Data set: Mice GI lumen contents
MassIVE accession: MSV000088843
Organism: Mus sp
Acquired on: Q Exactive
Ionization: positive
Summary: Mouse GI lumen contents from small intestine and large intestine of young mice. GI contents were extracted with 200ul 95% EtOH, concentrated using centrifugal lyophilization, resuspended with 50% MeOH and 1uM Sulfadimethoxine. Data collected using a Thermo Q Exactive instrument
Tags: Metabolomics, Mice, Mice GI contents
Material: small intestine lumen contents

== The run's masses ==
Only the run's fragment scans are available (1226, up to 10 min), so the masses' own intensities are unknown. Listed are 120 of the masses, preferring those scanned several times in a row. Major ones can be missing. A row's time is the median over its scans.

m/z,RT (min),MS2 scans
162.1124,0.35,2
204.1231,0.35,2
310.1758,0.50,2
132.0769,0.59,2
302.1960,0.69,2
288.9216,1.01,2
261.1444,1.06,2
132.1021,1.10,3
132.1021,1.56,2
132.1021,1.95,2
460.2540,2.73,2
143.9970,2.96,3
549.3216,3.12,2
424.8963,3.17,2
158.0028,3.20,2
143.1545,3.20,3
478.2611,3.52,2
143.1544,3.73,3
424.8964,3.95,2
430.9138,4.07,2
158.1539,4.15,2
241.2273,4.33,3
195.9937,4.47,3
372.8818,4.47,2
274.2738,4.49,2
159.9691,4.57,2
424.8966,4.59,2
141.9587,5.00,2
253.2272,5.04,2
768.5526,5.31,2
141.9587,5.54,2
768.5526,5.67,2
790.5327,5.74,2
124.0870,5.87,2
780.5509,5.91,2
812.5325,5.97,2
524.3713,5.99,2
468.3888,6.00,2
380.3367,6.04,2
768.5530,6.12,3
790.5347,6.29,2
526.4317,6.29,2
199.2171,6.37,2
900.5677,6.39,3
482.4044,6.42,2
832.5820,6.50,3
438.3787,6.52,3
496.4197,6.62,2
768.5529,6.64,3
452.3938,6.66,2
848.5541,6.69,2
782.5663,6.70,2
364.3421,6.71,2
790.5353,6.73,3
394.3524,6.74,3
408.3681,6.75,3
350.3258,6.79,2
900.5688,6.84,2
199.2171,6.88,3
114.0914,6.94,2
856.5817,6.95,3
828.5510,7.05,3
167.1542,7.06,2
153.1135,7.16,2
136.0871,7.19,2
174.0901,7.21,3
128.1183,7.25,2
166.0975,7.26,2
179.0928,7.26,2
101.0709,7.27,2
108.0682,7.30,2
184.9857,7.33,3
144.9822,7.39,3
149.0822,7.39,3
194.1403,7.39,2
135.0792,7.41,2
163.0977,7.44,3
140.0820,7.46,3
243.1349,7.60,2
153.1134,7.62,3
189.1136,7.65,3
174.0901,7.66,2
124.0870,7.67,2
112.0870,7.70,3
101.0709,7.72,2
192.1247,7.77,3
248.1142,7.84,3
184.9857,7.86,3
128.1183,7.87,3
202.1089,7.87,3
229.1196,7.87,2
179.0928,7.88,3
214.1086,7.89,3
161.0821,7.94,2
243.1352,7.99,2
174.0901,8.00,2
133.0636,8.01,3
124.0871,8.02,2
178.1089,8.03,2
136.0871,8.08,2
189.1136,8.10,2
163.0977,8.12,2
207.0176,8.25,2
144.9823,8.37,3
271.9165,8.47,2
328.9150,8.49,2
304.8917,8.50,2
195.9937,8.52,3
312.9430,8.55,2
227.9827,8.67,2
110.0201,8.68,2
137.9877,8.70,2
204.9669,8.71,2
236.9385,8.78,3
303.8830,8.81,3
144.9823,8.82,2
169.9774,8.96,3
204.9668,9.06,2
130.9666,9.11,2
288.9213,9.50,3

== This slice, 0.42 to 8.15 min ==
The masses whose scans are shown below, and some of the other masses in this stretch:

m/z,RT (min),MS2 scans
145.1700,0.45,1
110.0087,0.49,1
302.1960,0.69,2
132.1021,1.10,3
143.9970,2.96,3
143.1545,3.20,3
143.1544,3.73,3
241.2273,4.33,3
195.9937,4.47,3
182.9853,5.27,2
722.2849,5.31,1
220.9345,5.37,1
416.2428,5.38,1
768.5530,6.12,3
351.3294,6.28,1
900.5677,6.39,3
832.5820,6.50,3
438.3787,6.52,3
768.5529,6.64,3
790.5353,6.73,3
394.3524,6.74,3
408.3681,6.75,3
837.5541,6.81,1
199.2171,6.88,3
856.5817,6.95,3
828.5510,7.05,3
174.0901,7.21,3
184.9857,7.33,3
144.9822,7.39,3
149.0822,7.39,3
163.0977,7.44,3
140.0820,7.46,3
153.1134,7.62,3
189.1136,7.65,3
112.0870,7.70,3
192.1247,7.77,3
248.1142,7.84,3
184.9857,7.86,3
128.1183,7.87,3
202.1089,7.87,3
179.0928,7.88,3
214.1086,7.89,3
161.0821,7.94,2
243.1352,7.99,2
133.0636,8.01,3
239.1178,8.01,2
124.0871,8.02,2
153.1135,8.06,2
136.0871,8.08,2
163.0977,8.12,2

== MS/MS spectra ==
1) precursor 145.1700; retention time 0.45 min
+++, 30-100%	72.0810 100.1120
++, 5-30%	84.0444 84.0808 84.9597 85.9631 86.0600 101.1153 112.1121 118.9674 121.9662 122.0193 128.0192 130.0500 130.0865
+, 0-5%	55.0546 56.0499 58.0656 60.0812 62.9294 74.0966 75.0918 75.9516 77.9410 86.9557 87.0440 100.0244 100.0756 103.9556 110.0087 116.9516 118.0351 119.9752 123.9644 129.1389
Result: Best ion formula, uncertain: C8H21N2+. Estimated probability 0.69.
Annotated peaks: 72.0810 C4H10N+ | 100.1120 C6H14N+ | 129.1389 C7H17N2+

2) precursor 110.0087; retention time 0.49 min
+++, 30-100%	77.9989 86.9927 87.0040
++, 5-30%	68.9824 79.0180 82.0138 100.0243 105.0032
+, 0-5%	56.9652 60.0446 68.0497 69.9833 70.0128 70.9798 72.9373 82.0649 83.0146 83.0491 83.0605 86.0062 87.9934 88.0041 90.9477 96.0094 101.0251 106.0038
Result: Likely magnesium adduct ion: MgC3H4NO2+. Estimated probability 0.94.

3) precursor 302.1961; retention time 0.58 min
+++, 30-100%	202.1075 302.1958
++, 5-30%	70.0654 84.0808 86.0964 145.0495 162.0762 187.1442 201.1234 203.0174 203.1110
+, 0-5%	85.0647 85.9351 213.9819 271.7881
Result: Best ion formula, uncertain: C15H28NO5+. Estimated probability 0.61.
Chance of each structure for C15H27NO5 [M+H]+: CC1(C)CC(O)CC(C)(C)N1CCOC(=O)CCC(=O)O (0.20) | CC1(C)CC(O)CC(C)(C)N1C(CCCC(=O)O)C(=O)O (in silico) (0.09) | CC1(C)CC(O)CC(C)(C)N1CCOC(=O)CCOC=O (0.04) | none of these (0.67)
Annotated peaks: 70.0654 C4H8N+ | 84.0808 C5H10N+ | 85.0647 C5H9O+ | 86.0964 C5H12N+ | 145.0495 C6H9O4+ | 162.0762 C6H12NO4+ | 202.1075 C9H16NO4+ | 302.1958 precursor

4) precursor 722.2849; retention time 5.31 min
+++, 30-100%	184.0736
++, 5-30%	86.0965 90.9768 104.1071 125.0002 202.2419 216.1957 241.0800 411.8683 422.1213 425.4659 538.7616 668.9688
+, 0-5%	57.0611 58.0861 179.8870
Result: Fragments with one fitting formula: 104.1071 C5H14NO+, 86.0965 C5H12N+. Tentative formulas, best first: C38H49N3O5PS2+ 0.17; C31H48NO18+ 0.09. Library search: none.

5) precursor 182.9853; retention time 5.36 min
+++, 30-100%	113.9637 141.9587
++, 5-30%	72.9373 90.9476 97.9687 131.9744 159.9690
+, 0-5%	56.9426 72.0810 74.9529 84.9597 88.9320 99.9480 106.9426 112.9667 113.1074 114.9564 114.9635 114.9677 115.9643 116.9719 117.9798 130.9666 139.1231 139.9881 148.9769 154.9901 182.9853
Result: Reads as inorganic or metal-containing ion. Estimated probability 0.80.

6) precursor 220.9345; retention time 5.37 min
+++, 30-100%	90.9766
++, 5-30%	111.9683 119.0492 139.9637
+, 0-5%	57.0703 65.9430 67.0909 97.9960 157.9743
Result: Reads as inorganic or metal-containing ion. Estimated probability 0.80.

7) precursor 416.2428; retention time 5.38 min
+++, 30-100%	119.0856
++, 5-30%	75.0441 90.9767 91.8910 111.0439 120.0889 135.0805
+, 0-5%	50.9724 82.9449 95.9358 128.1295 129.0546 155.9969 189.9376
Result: Likely formula C24H30O5 ([M+NH4]+, ion C24H34NO5+). Estimated probability 0.84.
Annotated peaks: 75.0441 C3H7O2+ | 111.0439 C6H7O2+ | 119.0856 C9H11+ | 129.0546 C6H9O3+ | 135.0805 C9H11O+

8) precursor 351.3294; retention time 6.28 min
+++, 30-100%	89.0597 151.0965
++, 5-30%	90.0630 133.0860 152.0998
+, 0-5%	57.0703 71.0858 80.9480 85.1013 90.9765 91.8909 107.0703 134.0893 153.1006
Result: Likely formula C19H40O4 ([M+NH4]+, ion C19H44NO4+). What was isolated is the M+1 isotope of that ion. Estimated probability 0.74.

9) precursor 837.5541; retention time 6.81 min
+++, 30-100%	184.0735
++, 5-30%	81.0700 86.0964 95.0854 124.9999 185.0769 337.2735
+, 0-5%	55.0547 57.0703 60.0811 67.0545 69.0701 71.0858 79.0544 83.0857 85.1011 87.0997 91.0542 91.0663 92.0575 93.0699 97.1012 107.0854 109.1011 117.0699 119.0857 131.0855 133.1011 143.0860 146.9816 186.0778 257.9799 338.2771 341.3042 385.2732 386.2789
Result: Fragments with one fitting formula: 95.0854 C7H11+, 86.0964 C5H12N+, 81.0700 C6H9+. Formula: undetermined. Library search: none.

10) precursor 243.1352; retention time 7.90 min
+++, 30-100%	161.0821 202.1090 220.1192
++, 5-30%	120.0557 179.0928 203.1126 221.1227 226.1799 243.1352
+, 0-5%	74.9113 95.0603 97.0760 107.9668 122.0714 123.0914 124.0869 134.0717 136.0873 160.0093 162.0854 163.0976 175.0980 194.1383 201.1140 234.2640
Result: Ion formula C12H15N6+; adduct and structure open. Another ion of the same compound would help confirm this. Estimated probability 0.98.
Annotated peaks: 120.0557 C6H6N3+ | 122.0714 C6H8N3+ | 161.0821 C8H9N4+ | 202.1090 C10H12N5+ | 243.1352 precursor

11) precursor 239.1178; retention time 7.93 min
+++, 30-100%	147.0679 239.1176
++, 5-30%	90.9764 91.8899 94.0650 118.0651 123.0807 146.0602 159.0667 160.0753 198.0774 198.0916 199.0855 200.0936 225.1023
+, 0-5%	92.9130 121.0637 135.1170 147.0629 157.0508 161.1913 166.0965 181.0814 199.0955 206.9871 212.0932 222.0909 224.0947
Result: Ion formula C15H15N2O+; adduct and structure open. Estimated probability 0.98.
Annotated peaks: 94.0650 C6H8N+ | 118.0651 C8H8N+ | 123.0807 C8H11O+ | 146.0602 C9H8NO+ | 147.0679 C9H9NO+• | 160.0753 C10H10NO+ | 198.0916 C13H12NO+ | 200.0936 C12H12N2O+• | 222.0909 C15H12NO+ | 224.0947 C14H12N2O+• | 225.1023 C14H13N2O+ | 239.1176 precursor

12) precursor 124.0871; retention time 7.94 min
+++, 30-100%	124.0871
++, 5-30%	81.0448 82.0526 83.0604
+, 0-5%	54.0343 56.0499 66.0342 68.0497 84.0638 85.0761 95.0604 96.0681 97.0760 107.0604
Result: Ion formula C6H10N3+; adduct and structure open. Estimated probability 1.00.
Annotated peaks: 54.0343 C3H4N+ | 56.0499 C3H6N+ | 68.0497 C4H6N+ | 81.0448 C4H5N2+ | 83.0604 C4H7N2+ | 85.0761 C4H9N2+ | 95.0604 C5H7N2+ | 97.0760 C5H9N2+ | 107.0604 C6H7N2+ | 124.0871 precursor

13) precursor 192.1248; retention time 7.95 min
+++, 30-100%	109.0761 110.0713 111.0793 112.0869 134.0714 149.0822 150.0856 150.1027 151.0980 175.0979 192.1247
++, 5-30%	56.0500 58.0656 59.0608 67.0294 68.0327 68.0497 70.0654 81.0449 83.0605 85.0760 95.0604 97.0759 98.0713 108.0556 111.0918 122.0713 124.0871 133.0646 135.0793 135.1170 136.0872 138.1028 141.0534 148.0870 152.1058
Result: Ion formula C9H14N5+; adduct and structure open. Estimated probability 0.98.
Annotated peaks: 56.0500 C3H6N+ | 58.0656 C3H8N+ | 59.0608 C2H7N2+ | 67.0294 C3H3N2+ | 68.0497 C4H6N+ | 70.0654 C4H8N+ | 81.0449 C4H5N2+ | 83.0605 C4H7N2+ | 85.0760 C4H9N2+ | 95.0604 C5H7N2+ | 97.0759 C5H9N2+ | 98.0713 C4H8N3+ | 108.0556 C5H6N3+ | 109.0761 C6H9N2+ | 110.0713 C5H8N3+ | 111.0918 C6H11N2+ | 112.0869 C5H10N3+ | 122.0713 C6H8N3+ | 124.0871 C6H10N3+ | 134.0714 C7H8N3+ | 135.0793 C7H9N3+• | 136.0872 C7H10N3+ | 138.1028 C7H12N3+ | 148.0870 C8H10N3+ | 149.0822 C7H9N4+ | 150.1027 C8H12N3+ | 151.0980 C7H11N4+ | 152.1058 C7H12N4+• | 175.0979 C9H11N4+ | 192.1247 precursor

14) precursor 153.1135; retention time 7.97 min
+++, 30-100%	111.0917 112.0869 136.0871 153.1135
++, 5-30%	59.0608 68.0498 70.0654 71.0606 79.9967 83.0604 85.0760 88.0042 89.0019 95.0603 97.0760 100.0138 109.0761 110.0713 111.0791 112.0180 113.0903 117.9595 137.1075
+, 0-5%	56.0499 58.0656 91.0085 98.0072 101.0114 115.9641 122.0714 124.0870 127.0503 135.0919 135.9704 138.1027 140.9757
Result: Ion formula C7H13N4+; adduct and structure open. Estimated probability 1.00.
Annotated peaks: 56.0499 C3H6N+ | 59.0608 C2H7N2+ | 68.0498 C4H6N+ | 70.0654 C4H8N+ | 71.0606 C3H7N2+ | 83.0604 C4H7N2+ | 85.0760 C4H9N2+ | 95.0603 C5H7N2+ | 97.0760 C5H9N2+ | 109.0761 C6H9N2+ | 110.0713 C5H8N3+ | 111.0917 C6H11N2+ | 112.0869 C5H10N3+ | 122.0714 C6H8N3+ | 136.0871 C7H10N3+ | 153.1135 precursor

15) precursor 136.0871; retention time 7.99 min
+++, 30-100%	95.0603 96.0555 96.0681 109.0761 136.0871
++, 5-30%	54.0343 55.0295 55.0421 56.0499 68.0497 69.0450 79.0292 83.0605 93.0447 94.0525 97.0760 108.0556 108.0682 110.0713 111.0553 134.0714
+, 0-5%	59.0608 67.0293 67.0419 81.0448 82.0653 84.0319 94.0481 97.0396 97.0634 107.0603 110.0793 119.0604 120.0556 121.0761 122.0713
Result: Ion formula C7H10N3+; adduct and structure open. Estimated probability 0.94.
Annotated peaks: 54.0343 C3H4N+ | 55.0295 C2H3N2+ | 56.0499 C3H6N+ | 59.0608 C2H7N2+ | 67.0293 C3H3N2+ | 68.0497 C4H6N+ | 69.0450 C3H5N2+ | 79.0292 C4H3N2+ | 81.0448 C4H5N2+ | 83.0605 C4H7N2+ | 93.0447 C5H5N2+ | 94.0525 C5H6N2+• | 95.0603 C5H7N2+ | 96.0555 C4H6N3+ | 97.0760 C5H9N2+ | 107.0603 C6H7N2+ | 108.0556 C5H6N3+ | 108.0682 C6H8N2+• | 109.0761 C6H9N2+ | 110.0713 C5H8N3+ | 119.0604 C7H7N2+ | 120.0556 C6H6N3+ | 136.0871 precursor

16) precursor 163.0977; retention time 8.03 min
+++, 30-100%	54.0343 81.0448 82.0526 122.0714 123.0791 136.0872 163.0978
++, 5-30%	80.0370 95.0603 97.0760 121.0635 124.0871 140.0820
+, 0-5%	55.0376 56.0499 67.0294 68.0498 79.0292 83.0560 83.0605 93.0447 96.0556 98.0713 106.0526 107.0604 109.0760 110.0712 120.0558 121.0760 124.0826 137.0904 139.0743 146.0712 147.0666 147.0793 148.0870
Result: Ion formula C8H11N4+; adduct and structure open. Estimated probability 1.00.
Annotated peaks: 54.0343 C3H4N+ | 80.0370 C4H4N2+• | 81.0448 C4H5N2+ | 95.0603 C5H7N2+ | 97.0760 C5H9N2+ | 121.0635 C6H7N3+• | 121.0760 C7H9N2+ | 122.0714 C6H8N3+ | 123.0791 C6H9N3+• | 124.0871 C6H10N3+ | 136.0872 C7H10N3+ | 163.0978 precursor

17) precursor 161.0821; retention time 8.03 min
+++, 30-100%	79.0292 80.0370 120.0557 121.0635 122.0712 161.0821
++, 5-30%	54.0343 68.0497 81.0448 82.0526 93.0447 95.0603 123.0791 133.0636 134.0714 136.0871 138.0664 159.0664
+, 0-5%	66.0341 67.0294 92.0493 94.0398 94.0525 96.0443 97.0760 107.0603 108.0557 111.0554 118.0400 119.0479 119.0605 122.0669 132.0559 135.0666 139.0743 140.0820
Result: Ion formula C8H9N4+; adduct and structure open. Estimated probability 1.00.
Annotated peaks: 54.0343 C3H4N+ | 68.0497 C4H6N+ | 79.0292 C4H3N2+ | 80.0370 C4H4N2+• | 81.0448 C4H5N2+ | 93.0447 C5H5N2+ | 95.0603 C5H7N2+ | 119.0605 C7H7N2+ | 120.0557 C6H6N3+ | 121.0635 C6H7N3+• | 122.0712 C6H8N3+ | 134.0714 C7H8N3+ | 161.0821 precursor

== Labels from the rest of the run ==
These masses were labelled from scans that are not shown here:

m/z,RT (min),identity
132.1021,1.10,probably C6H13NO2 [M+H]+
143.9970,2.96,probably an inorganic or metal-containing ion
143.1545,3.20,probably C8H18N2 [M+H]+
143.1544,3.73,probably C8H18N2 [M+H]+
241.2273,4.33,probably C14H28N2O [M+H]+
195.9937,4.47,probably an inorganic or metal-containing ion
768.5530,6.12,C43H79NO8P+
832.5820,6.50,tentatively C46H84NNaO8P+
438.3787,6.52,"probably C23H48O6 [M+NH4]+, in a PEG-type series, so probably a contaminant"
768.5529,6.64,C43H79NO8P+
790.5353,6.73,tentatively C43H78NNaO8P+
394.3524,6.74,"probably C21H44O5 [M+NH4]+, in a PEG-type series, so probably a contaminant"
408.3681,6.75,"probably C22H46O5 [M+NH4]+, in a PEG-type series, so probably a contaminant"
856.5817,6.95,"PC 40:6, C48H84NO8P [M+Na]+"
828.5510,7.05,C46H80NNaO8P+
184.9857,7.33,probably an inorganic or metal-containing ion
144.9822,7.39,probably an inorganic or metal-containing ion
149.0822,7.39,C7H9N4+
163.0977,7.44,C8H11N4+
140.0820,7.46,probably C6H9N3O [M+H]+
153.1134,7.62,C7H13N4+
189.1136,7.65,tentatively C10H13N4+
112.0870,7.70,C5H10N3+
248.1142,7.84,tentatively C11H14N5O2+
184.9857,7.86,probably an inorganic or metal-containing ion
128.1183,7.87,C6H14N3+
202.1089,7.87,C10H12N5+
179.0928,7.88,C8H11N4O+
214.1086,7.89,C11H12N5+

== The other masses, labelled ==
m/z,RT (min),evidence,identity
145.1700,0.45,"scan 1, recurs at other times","tentatively C8H21N2+ (perhaps background, or a peak's tail)"
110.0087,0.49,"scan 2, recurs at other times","probably a magnesium adduct ion (perhaps background, or a peak's tail)"
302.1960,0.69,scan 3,tentatively C15H28NO5+
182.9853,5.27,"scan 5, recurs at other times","probably an inorganic or metal-containing ion (perhaps background, or a peak's tail)"
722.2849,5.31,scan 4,unknown
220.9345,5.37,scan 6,probably an inorganic or metal-containing ion
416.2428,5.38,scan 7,probably C24H30O5 [M+NH4]+
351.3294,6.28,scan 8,perhaps an isotope peak of C19H44NO4+
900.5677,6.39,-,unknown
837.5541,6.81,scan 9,unknown
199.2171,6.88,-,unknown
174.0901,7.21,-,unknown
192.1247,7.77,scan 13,C9H14N5+
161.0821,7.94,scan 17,C8H9N4+
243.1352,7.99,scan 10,probably C12H15N6+
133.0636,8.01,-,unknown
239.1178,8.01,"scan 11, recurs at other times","C15H15N2O+ (perhaps background, or a peak's tail)"
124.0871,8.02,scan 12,C6H10N3+
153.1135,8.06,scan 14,C7H13N4+
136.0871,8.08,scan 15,C7H10N3+
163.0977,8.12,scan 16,C8H11N4+